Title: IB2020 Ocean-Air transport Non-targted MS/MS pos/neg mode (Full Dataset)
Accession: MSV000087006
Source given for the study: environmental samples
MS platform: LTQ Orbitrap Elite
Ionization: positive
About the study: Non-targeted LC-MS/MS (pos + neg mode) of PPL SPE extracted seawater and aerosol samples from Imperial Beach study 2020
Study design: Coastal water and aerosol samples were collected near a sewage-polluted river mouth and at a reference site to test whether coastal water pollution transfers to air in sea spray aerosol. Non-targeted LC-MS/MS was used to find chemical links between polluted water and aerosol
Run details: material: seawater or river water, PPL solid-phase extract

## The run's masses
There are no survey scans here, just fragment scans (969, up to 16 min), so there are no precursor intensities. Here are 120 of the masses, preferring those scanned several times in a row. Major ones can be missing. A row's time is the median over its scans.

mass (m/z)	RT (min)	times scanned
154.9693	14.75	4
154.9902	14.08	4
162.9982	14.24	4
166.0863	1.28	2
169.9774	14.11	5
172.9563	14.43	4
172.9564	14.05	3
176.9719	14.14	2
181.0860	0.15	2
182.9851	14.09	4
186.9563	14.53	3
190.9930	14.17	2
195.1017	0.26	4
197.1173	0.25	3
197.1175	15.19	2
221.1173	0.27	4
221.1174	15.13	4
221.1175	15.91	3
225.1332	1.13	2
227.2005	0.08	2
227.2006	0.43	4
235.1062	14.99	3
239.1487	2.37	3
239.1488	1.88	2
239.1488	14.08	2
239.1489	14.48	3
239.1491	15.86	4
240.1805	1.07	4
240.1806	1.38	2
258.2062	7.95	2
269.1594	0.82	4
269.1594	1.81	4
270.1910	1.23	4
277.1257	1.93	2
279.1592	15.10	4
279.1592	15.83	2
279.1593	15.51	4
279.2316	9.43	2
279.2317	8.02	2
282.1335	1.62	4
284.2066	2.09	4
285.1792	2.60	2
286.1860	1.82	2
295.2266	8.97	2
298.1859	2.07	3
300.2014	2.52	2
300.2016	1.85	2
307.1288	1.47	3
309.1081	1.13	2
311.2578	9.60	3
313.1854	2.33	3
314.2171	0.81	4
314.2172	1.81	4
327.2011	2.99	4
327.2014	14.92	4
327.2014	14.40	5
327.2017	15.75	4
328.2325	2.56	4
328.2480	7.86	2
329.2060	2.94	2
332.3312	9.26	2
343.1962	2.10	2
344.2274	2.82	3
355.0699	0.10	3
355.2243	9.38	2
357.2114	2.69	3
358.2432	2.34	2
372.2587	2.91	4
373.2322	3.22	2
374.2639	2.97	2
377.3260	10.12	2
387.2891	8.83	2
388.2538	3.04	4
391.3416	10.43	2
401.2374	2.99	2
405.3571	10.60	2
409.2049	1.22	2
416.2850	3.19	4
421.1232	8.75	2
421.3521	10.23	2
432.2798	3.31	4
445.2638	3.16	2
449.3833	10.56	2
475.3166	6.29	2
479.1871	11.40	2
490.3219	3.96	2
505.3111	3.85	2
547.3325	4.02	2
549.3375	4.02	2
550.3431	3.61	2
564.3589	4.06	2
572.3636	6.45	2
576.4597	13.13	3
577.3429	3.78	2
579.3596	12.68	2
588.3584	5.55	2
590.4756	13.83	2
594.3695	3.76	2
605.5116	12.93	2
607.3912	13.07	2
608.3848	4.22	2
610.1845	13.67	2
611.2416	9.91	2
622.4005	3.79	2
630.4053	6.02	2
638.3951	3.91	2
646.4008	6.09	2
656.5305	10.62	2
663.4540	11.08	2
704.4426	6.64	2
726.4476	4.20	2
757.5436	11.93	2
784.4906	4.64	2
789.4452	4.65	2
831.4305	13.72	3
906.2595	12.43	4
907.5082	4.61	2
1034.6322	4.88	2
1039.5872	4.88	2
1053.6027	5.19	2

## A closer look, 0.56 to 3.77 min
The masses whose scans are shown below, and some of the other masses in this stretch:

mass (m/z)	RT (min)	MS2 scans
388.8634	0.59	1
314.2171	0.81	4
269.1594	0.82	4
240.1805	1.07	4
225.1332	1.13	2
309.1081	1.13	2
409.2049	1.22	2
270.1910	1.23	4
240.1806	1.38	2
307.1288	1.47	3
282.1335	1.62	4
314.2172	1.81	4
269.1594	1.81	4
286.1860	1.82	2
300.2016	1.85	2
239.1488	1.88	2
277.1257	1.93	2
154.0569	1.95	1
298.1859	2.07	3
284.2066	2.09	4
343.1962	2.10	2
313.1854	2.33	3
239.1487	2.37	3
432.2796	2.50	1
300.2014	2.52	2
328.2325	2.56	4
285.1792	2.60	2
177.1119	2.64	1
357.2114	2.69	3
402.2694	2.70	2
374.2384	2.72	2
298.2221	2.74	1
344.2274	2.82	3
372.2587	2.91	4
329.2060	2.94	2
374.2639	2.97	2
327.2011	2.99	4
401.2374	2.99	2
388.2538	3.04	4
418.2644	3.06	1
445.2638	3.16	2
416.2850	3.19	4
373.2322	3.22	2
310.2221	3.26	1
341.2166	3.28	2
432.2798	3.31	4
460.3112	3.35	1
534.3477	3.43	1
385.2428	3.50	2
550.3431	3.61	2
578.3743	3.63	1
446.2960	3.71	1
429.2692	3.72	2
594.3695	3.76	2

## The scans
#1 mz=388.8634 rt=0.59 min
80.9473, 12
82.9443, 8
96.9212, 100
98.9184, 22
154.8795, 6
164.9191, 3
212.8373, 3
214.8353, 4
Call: Likely inorganic or metal-containing ion.

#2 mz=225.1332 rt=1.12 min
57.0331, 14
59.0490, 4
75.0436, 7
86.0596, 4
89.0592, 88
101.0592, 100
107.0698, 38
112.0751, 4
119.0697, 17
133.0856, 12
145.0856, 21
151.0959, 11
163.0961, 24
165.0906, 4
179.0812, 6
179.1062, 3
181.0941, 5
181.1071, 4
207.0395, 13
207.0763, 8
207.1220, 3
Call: Composition C9H21O6+; not identified further.

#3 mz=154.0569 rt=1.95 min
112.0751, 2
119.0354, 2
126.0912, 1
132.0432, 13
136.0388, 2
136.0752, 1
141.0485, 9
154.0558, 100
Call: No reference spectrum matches. Formula: undetermined.

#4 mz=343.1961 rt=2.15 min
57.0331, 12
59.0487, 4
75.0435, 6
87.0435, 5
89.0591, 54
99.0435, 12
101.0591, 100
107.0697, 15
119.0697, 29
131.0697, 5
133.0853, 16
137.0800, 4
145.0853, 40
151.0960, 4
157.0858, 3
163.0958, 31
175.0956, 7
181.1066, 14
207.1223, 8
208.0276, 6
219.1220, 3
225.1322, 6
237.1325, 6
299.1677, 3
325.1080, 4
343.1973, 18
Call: Likely formula C14H30O9 ([M+H]+, ion C14H31O9+).

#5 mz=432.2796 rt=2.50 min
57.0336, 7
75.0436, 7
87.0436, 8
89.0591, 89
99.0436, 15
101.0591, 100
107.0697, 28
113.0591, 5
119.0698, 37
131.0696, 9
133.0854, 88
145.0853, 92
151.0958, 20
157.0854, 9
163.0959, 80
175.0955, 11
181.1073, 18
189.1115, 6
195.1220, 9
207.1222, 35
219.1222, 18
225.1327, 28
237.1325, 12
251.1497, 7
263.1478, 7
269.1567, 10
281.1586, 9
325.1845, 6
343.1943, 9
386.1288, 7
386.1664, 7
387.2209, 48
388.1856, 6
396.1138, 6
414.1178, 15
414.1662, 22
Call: Likely formula C18H38O10 ([M+NH4]+, ion C18H42NO10+).

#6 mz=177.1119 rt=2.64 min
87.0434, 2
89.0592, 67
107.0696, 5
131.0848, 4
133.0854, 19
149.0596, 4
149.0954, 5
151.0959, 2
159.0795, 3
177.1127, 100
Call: Composition C8H17O4+; not identified further.

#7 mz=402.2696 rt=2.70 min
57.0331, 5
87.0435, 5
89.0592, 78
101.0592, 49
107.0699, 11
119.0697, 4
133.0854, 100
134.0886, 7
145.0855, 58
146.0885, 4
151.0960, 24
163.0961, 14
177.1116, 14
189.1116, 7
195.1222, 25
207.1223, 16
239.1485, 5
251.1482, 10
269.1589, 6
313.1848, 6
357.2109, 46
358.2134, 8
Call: Likely formula C17H36O9 ([M+NH4]+, ion C17H40NO9+).

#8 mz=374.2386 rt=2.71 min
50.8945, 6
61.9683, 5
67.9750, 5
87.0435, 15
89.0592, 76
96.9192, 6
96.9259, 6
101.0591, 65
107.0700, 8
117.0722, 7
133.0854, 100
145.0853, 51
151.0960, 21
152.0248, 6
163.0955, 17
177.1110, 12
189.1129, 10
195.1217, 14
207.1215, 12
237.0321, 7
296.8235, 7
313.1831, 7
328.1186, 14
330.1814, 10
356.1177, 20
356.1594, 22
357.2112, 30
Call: Likely formula C15H32O9 ([M+NH4]+, ion C15H36NO9+). Likely class: Glycerolipids.
Ranked candidates for C15H32O9 [M+NH4]+:
- 1,3-bis[2-[2-(2-hydroxyethoxy)ethoxy]ethoxy]propan-2-ol, OCCOCCOCCOCC(O)COCCOCCOCCO, p=0.15
- OCCOCCOCCOCCOCC(O)COCCOCCO (in silico), p=0.09
- OCCOCCOCCOCCOCCOCCOCC(O)CO, p=0.04
- something else, p=0.72

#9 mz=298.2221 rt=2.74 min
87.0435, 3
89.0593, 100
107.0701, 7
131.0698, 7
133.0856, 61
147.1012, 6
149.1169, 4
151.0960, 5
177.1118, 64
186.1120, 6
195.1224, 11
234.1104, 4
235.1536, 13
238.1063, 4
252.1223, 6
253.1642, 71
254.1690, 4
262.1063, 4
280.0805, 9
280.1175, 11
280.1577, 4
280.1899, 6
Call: Fragments: 253.1642 C11H25O6+, 235.1536 C11H23O5+, 195.1224 C8H19O5+, 89.0593 C4H9O2+. Likely formula C13H28O6 ([M+NH4]+, ion C13H32NO6+). Likely class: Organooxygen compounds.

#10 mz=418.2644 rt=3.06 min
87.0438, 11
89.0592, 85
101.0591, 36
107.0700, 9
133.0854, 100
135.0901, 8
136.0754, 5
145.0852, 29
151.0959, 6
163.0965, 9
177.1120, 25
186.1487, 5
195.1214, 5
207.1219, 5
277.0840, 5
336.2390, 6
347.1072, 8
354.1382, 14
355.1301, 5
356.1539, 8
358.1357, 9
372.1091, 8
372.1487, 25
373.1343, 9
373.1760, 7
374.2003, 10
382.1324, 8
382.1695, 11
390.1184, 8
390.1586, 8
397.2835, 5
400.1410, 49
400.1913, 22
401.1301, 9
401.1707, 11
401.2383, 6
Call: Composition C17H40NO10+; not identified further. This ion alone may not settle the call.

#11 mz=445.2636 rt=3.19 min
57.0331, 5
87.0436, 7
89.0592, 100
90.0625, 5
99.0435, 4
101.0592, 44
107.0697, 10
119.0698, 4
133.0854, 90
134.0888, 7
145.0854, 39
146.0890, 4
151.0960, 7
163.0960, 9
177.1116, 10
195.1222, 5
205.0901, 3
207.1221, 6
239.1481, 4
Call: Level 3: related to the [M+H]+ ion of undecaethylene glycol, OCCOCCOCCOCCOCCOCCOCCOCCOCCOCCOCCO, with -C3H6O (-58.0419 Da). Formula C19H40O11, [M+H]+. The link is tentative.

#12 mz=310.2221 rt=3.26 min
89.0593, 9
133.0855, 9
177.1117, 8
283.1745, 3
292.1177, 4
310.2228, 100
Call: Composition C14H32NO6+; not identified further.

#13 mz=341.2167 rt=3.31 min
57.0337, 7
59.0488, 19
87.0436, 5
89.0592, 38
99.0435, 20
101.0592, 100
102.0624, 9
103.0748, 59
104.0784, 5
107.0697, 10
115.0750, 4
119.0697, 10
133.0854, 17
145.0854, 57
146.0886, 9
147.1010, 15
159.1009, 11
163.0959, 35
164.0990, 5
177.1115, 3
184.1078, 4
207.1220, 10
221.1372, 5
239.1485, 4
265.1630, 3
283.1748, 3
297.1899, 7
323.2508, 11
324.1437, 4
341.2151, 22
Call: Likely formula C15H32O8 ([M+H]+, ion C15H33O8+).

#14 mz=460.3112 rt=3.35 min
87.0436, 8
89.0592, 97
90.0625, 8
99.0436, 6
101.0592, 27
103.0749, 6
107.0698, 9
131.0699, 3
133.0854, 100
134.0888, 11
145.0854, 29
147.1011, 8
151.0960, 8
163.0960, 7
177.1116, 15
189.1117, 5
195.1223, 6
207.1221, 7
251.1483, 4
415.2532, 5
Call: Fragment formulas: 145.0854 C7H13O3+, 89.0592 C4H9O2+. Likely formula C20H42O10 ([M+NH4]+, ion C20H46NO10+).
Ranked candidates for C20H42O10 [M+NH4]+:
- CC(O)COC(C)COCCOCCOCCOCCOCCOCCOCCO (in silico), p=0.09
- CC(CO)OCC(C)OCCOCCOCCOCCOCCOCCOCCO (in silico), p=0.06
- something else, p=0.85

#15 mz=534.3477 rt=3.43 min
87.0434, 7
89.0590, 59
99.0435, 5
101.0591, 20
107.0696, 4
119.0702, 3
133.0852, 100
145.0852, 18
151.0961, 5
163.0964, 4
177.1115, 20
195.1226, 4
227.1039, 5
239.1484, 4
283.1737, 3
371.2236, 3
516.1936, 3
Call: Likely formula C23H48O12 ([M+NH4]+, ion C23H52NO12+).
Ranked candidates for C23H48O12 [M+NH4]+:
- COCCOCCOCCOCCOCCOCCOCCOCCOCCOCCOCCO, p=0.17
- CC(O)COCCOCCOCCOCCOCCOCCOCCOCCOCCOCCO, p=0.08
- something else, p=0.75

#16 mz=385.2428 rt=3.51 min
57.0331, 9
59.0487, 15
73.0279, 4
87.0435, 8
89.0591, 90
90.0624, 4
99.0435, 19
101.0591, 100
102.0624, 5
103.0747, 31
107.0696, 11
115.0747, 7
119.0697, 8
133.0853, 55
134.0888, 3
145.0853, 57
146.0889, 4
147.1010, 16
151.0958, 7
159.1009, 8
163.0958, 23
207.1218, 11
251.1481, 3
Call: Likely formula C17H36O9 ([M+H]+, ion C17H37O9+).

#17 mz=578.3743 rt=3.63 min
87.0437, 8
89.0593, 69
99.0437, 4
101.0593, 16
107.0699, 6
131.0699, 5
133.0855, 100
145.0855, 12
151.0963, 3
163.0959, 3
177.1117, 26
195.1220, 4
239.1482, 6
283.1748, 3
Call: Likely formula C25H52O13 ([M+NH4]+, ion C25H56NO13+).
Ranked candidates for C25H52O13 [M+NH4]+:
- COCCOCCOCCOCCOCCOCCOCCOCCOCCOCCOCCOCCO, p=0.19
- CC(O)COCCOCCOCCOCCOCCOCCOCCOCCOCCOCCOCCO, p=0.11
- something else, p=0.70

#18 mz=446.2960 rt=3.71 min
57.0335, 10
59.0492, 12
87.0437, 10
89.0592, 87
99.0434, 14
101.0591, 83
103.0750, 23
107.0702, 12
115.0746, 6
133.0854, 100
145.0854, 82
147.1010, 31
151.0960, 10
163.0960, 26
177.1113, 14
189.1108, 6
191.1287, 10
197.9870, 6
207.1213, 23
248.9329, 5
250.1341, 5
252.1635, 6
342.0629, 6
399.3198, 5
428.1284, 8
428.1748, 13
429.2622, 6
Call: Likely formula C19H40O10 ([M+NH4]+, ion C19H44NO10+).
Ranked candidates for C19H40O10 [M+NH4]+:
- nonaethylene glycol monomethyl ether, COCCOCCOCCOCCOCCOCCOCCOCCOCCO, p=0.24
- CC(O)COCCOCCOCCOCCOCCOCCOCCOCCO, p=0.06
- something else, p=0.70

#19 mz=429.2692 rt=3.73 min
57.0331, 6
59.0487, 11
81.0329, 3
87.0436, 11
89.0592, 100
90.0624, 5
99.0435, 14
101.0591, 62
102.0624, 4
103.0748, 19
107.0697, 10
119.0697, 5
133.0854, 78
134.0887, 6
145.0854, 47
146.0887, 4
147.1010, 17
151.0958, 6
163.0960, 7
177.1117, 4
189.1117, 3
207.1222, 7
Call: Appears at about the same time as scan 18, and the two masses fit one molecule, C19H40O10, as [M+NH4]+ there and [M+H]+ here. The ion is then C19H41O10+.
Ranked candidates for C19H40O10 [M+H]+:
- nonaethylene glycol monomethyl ether, COCCOCCOCCOCCOCCOCCOCCOCCOCCO, p=0.11
- something else, p=0.89

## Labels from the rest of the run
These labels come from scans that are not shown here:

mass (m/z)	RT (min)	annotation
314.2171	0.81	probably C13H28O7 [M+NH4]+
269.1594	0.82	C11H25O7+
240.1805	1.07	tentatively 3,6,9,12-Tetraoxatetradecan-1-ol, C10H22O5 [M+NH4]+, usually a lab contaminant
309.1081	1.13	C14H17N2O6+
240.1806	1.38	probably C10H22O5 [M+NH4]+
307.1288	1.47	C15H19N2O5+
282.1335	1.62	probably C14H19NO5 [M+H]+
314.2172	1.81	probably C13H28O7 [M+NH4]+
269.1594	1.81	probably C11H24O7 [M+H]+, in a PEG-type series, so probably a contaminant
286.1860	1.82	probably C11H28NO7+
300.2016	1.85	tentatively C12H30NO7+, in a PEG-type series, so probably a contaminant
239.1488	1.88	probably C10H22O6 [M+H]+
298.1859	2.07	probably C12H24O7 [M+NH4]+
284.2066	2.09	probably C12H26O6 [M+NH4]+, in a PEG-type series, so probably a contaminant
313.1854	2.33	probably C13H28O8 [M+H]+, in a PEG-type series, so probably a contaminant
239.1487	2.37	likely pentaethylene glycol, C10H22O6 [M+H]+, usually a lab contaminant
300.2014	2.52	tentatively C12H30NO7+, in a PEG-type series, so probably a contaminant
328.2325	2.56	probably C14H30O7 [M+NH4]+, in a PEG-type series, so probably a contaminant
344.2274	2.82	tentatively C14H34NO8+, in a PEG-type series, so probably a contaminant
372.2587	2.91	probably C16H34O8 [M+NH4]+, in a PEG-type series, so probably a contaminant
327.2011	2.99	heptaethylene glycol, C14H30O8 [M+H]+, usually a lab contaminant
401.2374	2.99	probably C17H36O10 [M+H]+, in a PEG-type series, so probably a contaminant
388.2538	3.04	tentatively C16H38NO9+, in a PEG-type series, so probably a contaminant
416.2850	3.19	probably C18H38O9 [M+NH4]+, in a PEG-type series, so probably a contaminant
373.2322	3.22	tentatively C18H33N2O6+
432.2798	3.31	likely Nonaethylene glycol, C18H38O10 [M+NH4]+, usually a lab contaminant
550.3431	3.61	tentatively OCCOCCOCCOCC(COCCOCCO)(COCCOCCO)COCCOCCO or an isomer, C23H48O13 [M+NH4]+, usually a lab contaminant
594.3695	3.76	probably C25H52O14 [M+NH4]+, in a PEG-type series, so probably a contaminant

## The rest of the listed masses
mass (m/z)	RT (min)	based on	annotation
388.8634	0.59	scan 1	probably an inorganic or metal-containing ion
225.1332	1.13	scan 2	C9H21O6+
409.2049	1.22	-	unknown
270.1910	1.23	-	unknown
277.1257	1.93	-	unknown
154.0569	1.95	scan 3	unknown
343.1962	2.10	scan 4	probably C14H30O9 [M+H]+
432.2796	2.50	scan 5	probably C18H38O10 [M+NH4]+, in a PEG-type series, so probably a contaminant
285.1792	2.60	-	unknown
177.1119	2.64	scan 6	C8H17O4+
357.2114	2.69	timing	probably [M+H]+ of the molecule that gives 374.2384 (C15H32O9)
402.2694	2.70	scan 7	probably C17H36O9 [M+NH4]+
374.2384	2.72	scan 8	probably C15H32O9 [M+NH4]+
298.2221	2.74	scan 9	probably C13H28O6 [M+NH4]+
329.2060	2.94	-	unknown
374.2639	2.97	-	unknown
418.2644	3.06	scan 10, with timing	probably [M+NH4]+ of the molecule that gives 401.2374 (C17H36O10), in a PEG-type series, so probably a contaminant
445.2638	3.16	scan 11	probably C19H40O11 [M+H]+, in a PEG-type series, so probably a contaminant
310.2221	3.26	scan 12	C14H32NO6+
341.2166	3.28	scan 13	probably C15H32O8 [M+H]+, in a PEG-type series, so probably a contaminant
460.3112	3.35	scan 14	probably C20H42O10 [M+NH4]+, in a PEG-type series, so probably a contaminant
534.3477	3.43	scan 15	probably C23H48O12 [M+NH4]+, in a PEG-type series, so probably a contaminant
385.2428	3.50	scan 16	probably C17H36O9 [M+H]+, in a PEG-type series, so probably a contaminant
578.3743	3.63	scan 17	probably C25H52O13 [M+NH4]+, in a PEG-type series, so probably a contaminant
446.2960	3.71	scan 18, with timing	probably [M+NH4]+ of the molecule that gives 429.2692 (C19H40O10), in a PEG-type series, so probably a contaminant
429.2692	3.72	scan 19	probably C19H40O10 [M+H]+, in a PEG-type series, so probably a contaminant

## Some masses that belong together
- At 2.72 min, 2 masses probably come from one molecule, C15H32O9: 374.2384 [M+NH4]+ and 357.2114 [M+H]+.
- At 2.99 min, 2 masses probably come from one molecule, C17H36O10, in a PEG-type series, so probably a contaminant: 401.2374 [M+H]+ and 418.2644 [M+NH4]+.
- At 3.72 min, 2 masses probably come from one molecule, C19H40O10, in a PEG-type series, so probably a contaminant: 429.2692 [M+H]+ and 446.2960 [M+NH4]+.